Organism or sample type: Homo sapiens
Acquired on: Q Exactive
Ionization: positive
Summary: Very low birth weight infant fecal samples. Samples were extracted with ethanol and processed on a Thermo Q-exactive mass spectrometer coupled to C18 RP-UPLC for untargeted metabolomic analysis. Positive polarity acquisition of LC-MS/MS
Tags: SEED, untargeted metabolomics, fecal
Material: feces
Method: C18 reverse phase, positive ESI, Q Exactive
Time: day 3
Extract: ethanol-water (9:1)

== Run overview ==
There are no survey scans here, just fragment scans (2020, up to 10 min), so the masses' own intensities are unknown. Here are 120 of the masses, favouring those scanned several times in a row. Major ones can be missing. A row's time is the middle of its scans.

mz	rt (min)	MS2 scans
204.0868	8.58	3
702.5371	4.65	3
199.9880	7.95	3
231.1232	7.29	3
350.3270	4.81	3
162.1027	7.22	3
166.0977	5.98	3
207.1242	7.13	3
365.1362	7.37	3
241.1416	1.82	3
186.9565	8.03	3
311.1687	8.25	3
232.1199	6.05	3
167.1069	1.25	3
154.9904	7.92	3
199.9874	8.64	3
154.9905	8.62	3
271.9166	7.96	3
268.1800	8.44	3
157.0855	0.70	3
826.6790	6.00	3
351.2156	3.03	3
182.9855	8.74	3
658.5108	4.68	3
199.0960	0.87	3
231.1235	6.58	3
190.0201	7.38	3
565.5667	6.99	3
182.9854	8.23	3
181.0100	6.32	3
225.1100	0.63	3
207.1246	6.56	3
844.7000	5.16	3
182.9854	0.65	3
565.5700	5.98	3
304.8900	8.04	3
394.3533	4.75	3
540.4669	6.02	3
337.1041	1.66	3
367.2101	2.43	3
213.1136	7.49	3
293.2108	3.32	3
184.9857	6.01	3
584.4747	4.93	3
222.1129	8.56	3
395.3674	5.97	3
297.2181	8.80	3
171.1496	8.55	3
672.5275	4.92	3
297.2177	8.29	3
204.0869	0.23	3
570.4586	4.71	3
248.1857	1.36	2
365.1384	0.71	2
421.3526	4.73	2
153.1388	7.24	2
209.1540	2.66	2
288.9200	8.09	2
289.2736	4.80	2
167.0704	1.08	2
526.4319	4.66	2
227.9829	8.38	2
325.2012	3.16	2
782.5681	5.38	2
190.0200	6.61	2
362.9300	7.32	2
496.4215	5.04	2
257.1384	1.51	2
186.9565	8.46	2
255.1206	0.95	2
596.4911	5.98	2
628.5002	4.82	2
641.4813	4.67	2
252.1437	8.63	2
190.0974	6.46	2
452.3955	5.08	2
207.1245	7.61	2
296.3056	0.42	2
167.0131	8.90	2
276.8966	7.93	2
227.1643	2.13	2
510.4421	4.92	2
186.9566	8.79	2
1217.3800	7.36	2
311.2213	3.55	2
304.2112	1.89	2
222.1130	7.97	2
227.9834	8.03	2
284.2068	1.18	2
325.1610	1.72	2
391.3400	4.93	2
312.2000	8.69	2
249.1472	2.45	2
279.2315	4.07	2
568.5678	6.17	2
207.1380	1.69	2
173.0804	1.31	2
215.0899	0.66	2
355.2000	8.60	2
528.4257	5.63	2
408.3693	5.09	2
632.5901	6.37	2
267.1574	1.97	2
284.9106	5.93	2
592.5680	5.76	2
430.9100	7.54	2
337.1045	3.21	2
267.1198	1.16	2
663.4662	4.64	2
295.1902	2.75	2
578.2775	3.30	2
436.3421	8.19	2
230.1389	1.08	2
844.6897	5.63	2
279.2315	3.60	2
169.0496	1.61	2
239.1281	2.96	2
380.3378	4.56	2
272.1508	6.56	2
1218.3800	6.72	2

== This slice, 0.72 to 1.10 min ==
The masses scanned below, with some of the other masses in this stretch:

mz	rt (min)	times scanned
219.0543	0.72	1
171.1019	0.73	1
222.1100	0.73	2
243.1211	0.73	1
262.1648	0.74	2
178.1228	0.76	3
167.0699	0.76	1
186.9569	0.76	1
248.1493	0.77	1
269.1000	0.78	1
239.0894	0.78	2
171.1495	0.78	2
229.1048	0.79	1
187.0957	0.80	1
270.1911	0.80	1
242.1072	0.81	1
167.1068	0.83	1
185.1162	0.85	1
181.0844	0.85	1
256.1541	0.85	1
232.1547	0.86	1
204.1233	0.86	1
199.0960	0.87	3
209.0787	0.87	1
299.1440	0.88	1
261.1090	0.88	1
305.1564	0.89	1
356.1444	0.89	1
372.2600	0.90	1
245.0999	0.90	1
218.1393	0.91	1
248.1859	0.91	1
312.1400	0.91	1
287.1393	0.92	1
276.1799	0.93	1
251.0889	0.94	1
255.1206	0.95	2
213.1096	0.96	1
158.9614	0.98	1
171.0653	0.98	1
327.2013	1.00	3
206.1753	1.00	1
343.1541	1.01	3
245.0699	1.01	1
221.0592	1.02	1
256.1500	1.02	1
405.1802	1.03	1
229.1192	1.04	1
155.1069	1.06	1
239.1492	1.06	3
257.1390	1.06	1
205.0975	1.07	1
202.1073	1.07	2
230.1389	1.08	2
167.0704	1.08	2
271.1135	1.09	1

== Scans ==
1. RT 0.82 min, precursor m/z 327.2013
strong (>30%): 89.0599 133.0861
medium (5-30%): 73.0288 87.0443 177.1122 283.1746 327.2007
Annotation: Tentatively heptaethylene glycol, OCCOCCOCCOCCOCCOCCOCCO (C14H30O8, [M+H]+). (p = 0.59). Class: Organooxygen compounds.
Ranked candidates for C14H30O8 [M+H]+:
- heptaethylene glycol, OCCOCCOCCOCCOCCOCCOCCO (0.59)
- not listed (0.41)
Assigned peaks:
- 327.2007: C14H31O8+ precursor
- 283.1746: C12H27O7+ (loss of C2H4O)
- 177.1122: C8H17O4+
- 133.0861: C6H13O3+
- 89.0599: C4H9O2+
- 87.0443: C4H7O2+
- 73.0288: C3H5O2+

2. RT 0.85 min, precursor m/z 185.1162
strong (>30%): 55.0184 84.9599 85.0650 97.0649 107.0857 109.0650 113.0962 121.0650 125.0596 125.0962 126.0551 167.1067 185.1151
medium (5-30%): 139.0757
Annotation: Neutral losses: H2O to 167.1067, C2H4O2 to 125.0962. Low-mass fragments fit 107.0857 C8H11+, 55.0184 C3H3O+.

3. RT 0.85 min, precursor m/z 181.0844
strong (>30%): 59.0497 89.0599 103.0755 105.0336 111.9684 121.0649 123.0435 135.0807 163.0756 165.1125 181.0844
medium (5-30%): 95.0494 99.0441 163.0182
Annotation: Low-mass fragments fit 89.0599 C4H9O2+, 59.0497 C3H7O+.

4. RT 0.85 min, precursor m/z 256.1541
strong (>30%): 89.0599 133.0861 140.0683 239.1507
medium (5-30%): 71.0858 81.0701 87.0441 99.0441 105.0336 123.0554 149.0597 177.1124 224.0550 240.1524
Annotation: Ion formula probably C13H22NO4+. A better scan would help confirm this. (p = 0.69).
Assigned peaks:
- 239.1507: C13H21NO3+•
- 177.1124: C8H17O4+ (loss of C5H5N)
- 133.0861: C6H13O3+
- 105.0336: C7H5O+
- 99.0441: C5H7O2+
- 89.0599: C4H9O2+
- 87.0441: C4H7O2+
- 81.0701: C6H9+
- 71.0858: C5H11+

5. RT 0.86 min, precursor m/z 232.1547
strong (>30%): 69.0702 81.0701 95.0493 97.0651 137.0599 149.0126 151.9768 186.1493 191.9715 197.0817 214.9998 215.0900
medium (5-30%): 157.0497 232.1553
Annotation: Ion formula probably C11H22NO4+. (p = 0.78).
Assigned peaks:
- 232.1553: C11H22NO4+ precursor
- 186.1493: C10H20NO2+ (loss of CH2O2)
- 137.0599: C8H9O2+
- 97.0651: C6H9O+
- 95.0493: C6H7O+
- 81.0701: C6H9+
- 69.0702: C5H9+

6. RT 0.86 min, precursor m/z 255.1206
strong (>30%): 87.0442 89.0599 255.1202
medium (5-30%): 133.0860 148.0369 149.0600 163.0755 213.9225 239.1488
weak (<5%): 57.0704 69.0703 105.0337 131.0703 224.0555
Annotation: Ion C11H20NaO5+, likely [M+Na]+ of C11H20O5; structure open. A better scan would help confirm this. (p = 0.75).
Assigned peaks:
- 255.1202: C11H20NaO5+ precursor
- 163.0755: C10H11O2+
- 149.0600: C9H9O2+
- 133.0860: C6H13O3+
- 131.0703: C6H11O3+
- 105.0337: C7H5O+
- 89.0599: C4H9O2+
- 87.0442: C4H7O2+
- 69.0703: C5H9+
- 57.0704: C4H9+

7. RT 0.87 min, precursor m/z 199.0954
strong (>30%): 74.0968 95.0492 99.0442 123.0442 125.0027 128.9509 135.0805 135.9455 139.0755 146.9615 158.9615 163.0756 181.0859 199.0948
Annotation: Neutral losses: H2O to 181.0859, C2H4O2 to 139.0755, CH2O2 + H2O to 135.0805.

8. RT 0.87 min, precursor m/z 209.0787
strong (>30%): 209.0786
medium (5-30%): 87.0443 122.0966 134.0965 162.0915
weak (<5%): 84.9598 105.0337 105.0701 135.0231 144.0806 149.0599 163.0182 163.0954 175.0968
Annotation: Ion formula probably C9H14NaO4+.

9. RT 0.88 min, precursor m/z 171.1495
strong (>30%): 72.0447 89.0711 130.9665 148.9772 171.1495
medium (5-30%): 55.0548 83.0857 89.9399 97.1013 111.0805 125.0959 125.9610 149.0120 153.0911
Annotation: Ion formula probably C9H19N2O+.

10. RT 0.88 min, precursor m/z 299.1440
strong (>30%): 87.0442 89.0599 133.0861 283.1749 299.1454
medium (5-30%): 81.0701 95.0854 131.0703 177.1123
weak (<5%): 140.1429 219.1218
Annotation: Low-mass fragments fit 95.0854 C7H11+, 89.0599 C4H9O2+, 87.0442 C4H7O2+, 81.0701 C6H9+. Candidate ion formulas, none certain: C10H23N2O8+ 0.10.

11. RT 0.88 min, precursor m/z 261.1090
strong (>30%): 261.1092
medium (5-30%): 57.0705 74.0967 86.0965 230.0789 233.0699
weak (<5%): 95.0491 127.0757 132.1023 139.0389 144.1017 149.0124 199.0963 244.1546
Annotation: Low-mass fragments fit 132.1023 C6H14NO2+, 127.0757 C7H11O2+, 86.0965 C5H12N+, 74.0967 C4H12N+, 57.0705 C4H9+.

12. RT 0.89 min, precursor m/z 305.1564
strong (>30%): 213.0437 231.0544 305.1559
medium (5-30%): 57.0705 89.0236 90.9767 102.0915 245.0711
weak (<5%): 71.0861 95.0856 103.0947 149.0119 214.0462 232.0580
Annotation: Ion formula probably C12H26NaO7+. This ion alone may not settle the call.

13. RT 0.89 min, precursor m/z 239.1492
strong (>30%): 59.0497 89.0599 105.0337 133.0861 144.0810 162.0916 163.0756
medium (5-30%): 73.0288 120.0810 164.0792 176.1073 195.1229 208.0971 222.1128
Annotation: Low-mass fragments fit 120.0810 C8H10N+, 89.0599 C4H9O2+, 59.0497 C3H7O+.

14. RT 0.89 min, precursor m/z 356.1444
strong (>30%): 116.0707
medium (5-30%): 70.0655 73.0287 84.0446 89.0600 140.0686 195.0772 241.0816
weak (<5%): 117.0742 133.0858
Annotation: Ion C15H22N3O7+, likely [M+H]+ of C15H21N3O7; structure open. (p = 0.72).
Ranked candidates:
- Glu-Glu-Pro, NC(CCC(=O)O)C(=O)NC(CCC(=O)O)C(=O)N1CCCC1C(=O)O as [M+H-H2O]+ (0.18)
- O=C(O)CCC(NC(=O)C1CCC(=O)N1)C(=O)N1CCCC1C(=O)O as [M+H]+ (in silico) (0.13)
- not listed (0.69)
Assigned peaks:
- 241.0816: C10H13N2O5+
- 195.0772: C9H11N2O3+
- 133.0858: C6H13O3+
- 116.0707: C5H10NO2+
- 89.0600: C4H9O2+
- 84.0446: C4H6NO+
- 73.0287: C3H5O2+
- 70.0655: C4H8N+

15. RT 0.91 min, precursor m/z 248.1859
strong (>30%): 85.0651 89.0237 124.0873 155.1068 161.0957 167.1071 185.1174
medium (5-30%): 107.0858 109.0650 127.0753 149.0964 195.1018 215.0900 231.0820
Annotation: Ion C12H26NO4+, likely [M+NH4]+ of C12H22O4; structure open. (p = 0.87).
Assigned peaks:
- 185.1174: C10H17O3+
- 167.1071: C10H15O2+
- 155.1068: C9H15O2+
- 149.0964: C10H13O+
- 127.0753: C7H11O2+
- 109.0650: C7H9O+
- 107.0858: C8H11+
- 89.0237: C3H5O3+
- 85.0651: C5H9O+

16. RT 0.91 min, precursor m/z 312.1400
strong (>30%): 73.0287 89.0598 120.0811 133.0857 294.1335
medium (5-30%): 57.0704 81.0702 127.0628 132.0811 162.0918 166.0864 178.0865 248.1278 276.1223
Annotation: Low-mass fragments fit 132.0811 C9H10N+, 89.0598 C4H9O2+, 81.0702 C6H9+, 73.0287 C3H5O2+, 57.0704 C4H9+.

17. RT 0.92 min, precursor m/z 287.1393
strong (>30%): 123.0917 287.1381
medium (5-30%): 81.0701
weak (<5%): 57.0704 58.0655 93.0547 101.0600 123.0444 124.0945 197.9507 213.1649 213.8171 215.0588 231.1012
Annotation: Ion formula probably C16H19N2O3+. (p = 0.89).
Assigned peaks:
- 287.1381: C16H19N2O3+ precursor
- 231.1012: C14H15O3+ (loss of C2H4N2)
- 123.0917: C7H11N2+
- 123.0444: C7H7O2+
- 101.0600: C5H9O2+
- 93.0547: C3H9O3+
- 81.0701: C6H9+
- 58.0655: C3H8N+
- 57.0704: C4H9+

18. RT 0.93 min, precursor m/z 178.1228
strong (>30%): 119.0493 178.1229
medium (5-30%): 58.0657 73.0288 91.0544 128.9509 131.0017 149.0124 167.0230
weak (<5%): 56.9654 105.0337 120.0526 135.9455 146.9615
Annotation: Ion C11H16NO+, likely [M]+ of C11H16NO; structure open. (p = 0.80).
Ranked candidates for C11H16NO [M]+:
- trimethyl(phenacyl)azanium, C[N+](C)(C)CC(=O)c1ccccc1 (0.50)
- not listed (0.50)
Assigned peaks:
- 178.1229: C11H16NO+ precursor
- 119.0493: C8H7O+ (loss of C3H9N)
- 105.0337: C7H5O+ (loss of C4H11N)
- 91.0544: C7H7+ (loss of C4H9NO)
- 58.0657: C3H8N+

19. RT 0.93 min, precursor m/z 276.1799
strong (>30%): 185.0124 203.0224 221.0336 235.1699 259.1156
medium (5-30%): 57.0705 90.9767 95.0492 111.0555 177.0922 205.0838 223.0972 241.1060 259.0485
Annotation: Ion formula probably C13H26NO5+. A better scan would help confirm this. Some main peaks are unassigned, so the spectrum may be mixed.

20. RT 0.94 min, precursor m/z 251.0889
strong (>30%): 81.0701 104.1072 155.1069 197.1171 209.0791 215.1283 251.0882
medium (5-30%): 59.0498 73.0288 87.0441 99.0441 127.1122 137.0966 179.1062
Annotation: Ion formula probably C11H16NaO5+. This ion alone may not settle the call. (p = 0.55).
Assigned peaks:
- 251.0882: C11H16NaO5+ precursor
- 209.0791: C9H14NaO4+ (loss of C2H2O)
- 155.1069: C9H15O2+ (loss of C2HNaO3)
- 137.0966: C9H13O+
- 127.1122: C8H15O+
- 99.0441: C5H7O2+
- 87.0441: C4H7O2+
- 81.0701: C6H9+
- 73.0288: C3H5O2+
- 59.0498: C3H7O+

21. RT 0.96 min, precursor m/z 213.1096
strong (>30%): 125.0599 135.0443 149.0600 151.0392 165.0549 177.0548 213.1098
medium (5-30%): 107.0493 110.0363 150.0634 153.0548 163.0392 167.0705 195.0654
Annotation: Ion formula probably C9H18NaO4+. The call may need more than this one scan. Some main peaks are unassigned, so the spectrum may be mixed.

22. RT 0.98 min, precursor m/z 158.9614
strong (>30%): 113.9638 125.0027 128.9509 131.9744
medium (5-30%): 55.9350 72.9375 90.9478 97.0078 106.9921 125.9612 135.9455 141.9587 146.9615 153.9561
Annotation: Likely salt cluster ion. (p = 0.80)

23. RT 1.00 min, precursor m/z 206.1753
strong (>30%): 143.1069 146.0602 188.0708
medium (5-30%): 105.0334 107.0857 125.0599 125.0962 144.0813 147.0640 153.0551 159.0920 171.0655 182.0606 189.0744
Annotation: Composition C10H24NO3+; not identified further. A better scan would help confirm this. Some main peaks are unassigned, so the spectrum may be mixed.

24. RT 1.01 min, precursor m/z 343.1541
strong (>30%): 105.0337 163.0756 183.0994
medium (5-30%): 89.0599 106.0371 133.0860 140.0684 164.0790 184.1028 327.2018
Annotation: Tentatively Di(propylene glycol) dibenzoate, CC(COCC(C)OC(=O)c1ccccc1)OC(=O)c1ccccc1 (C20H22O5, [M+H]+). (p = 0.58). Class: Benzene and substituted derivatives.
Ranked candidates for C20H22O5 [M+H]+:
- Di(propylene glycol) dibenzoate, CC(COCC(C)OC(=O)c1ccccc1)OC(=O)c1ccccc1 (0.58)
- 2-(2-benzoyloxypropoxy)propyl benzoate, CC(COC(=O)c1ccccc1)OCC(C)OC(=O)c1ccccc1 (0.11)
- 3-(3-benzoyloxypropoxy)propyl benzoate, O=C(OCCCOCCCOC(=O)c1ccccc1)c1ccccc1 (0.10)
- 2-(1-benzoyloxypropan-2-yloxy)propyl benzoate, CC(COC(=O)c1ccccc1)OC(C)COC(=O)c1ccccc1 (0.09)
- not listed (0.12)
Assigned peaks:
- 163.0756: C10H11O2+
- 105.0337: C7H5O+

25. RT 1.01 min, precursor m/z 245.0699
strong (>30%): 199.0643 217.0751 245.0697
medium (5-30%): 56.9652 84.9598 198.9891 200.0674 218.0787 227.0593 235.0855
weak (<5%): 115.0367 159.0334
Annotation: Likely metal adduct ion. (p = 0.85)

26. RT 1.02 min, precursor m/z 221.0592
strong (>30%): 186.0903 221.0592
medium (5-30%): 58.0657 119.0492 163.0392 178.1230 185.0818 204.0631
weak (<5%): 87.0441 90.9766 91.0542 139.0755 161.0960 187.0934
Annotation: Composition C10H10ClN4+; not identified further. A better scan would help confirm this.

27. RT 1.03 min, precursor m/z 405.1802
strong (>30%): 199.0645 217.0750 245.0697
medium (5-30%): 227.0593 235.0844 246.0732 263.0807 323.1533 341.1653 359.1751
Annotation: Neutral losses: CH2O2 to 359.1751. Candidate ion formulas, none certain: C16H29N4O6S+ 0.17.

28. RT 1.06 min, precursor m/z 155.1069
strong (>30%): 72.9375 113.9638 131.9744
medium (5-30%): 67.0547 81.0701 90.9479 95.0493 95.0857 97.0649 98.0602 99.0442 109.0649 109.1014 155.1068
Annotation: Ion C9H15O2+, likely [M+H]+ of C9H14O2; structure open. Some main peaks are unassigned, so the spectrum may be mixed.

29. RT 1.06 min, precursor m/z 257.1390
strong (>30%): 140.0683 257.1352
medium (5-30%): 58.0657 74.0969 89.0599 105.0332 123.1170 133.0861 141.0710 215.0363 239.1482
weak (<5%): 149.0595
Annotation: Low-mass fragments fit 123.1170 C9H15+, 89.0599 C4H9O2+, 74.0969 C4H12N+, 58.0657 C3H8N+.

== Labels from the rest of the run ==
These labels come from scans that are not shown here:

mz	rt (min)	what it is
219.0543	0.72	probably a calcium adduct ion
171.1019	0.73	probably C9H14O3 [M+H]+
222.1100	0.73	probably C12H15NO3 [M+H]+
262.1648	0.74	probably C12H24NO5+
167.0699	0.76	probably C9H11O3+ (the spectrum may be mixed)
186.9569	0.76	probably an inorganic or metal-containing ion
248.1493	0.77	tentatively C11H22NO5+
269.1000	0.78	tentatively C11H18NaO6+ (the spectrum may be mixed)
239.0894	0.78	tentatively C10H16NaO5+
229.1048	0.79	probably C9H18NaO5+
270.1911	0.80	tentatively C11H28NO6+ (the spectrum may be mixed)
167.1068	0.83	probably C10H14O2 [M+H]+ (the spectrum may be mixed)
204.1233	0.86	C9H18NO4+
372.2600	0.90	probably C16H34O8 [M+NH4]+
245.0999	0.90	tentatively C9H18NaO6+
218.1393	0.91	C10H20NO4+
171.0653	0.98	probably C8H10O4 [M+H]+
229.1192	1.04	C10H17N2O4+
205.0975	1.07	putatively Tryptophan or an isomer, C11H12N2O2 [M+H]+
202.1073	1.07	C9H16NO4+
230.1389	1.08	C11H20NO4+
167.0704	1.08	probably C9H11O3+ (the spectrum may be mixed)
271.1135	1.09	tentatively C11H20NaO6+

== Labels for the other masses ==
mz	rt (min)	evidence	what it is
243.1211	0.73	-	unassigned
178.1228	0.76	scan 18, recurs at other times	probably C11H16NO [M]+ (perhaps background, or a peak's tail)
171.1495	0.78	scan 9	tentatively C9H19N2O+
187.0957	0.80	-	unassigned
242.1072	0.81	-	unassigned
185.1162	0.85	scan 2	unassigned
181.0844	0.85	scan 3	unassigned
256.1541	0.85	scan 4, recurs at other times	tentatively C13H22NO4+ (perhaps background, or a peak's tail)
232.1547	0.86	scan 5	tentatively C11H22NO4+
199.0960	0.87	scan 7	unassigned
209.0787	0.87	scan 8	tentatively C9H14NaO4+
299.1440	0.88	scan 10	unassigned
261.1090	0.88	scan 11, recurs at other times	unassigned (perhaps background, or a peak's tail)
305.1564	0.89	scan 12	tentatively C12H26NaO7+
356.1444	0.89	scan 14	probably C15H21N3O7 [M+H]+
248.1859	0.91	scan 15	probably C12H22O4 [M+NH4]+
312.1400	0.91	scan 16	unassigned
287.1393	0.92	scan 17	tentatively C16H19N2O3+
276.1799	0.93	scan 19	tentatively C13H26NO5+ (the spectrum may be mixed)
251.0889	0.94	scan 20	tentatively C11H16NaO5+
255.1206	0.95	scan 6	probably C11H20O5 [M+Na]+
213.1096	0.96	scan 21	tentatively C9H18NaO4+ (the spectrum may be mixed)
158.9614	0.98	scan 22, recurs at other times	probably a salt cluster ion (perhaps background, or a peak's tail)
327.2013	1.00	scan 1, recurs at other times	tentatively heptaethylene glycol, C14H30O8 [M+H]+, usually a lab contaminant (perhaps background, or a peak's tail)
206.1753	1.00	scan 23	probably C10H24NO3+ (the spectrum may be mixed)
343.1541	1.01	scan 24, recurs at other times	tentatively Di(propylene glycol) dibenzoate, C20H22O5 [M+H]+, usually a lab contaminant (perhaps background, or a peak's tail)
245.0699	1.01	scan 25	probably a metal adduct ion
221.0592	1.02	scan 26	probably C10H10ClN4+
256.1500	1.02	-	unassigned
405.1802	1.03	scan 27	unassigned
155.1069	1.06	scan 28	probably C9H14O2 [M+H]+ (the spectrum may be mixed)
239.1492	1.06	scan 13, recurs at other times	unassigned (perhaps background, or a peak's tail)
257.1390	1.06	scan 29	unassigned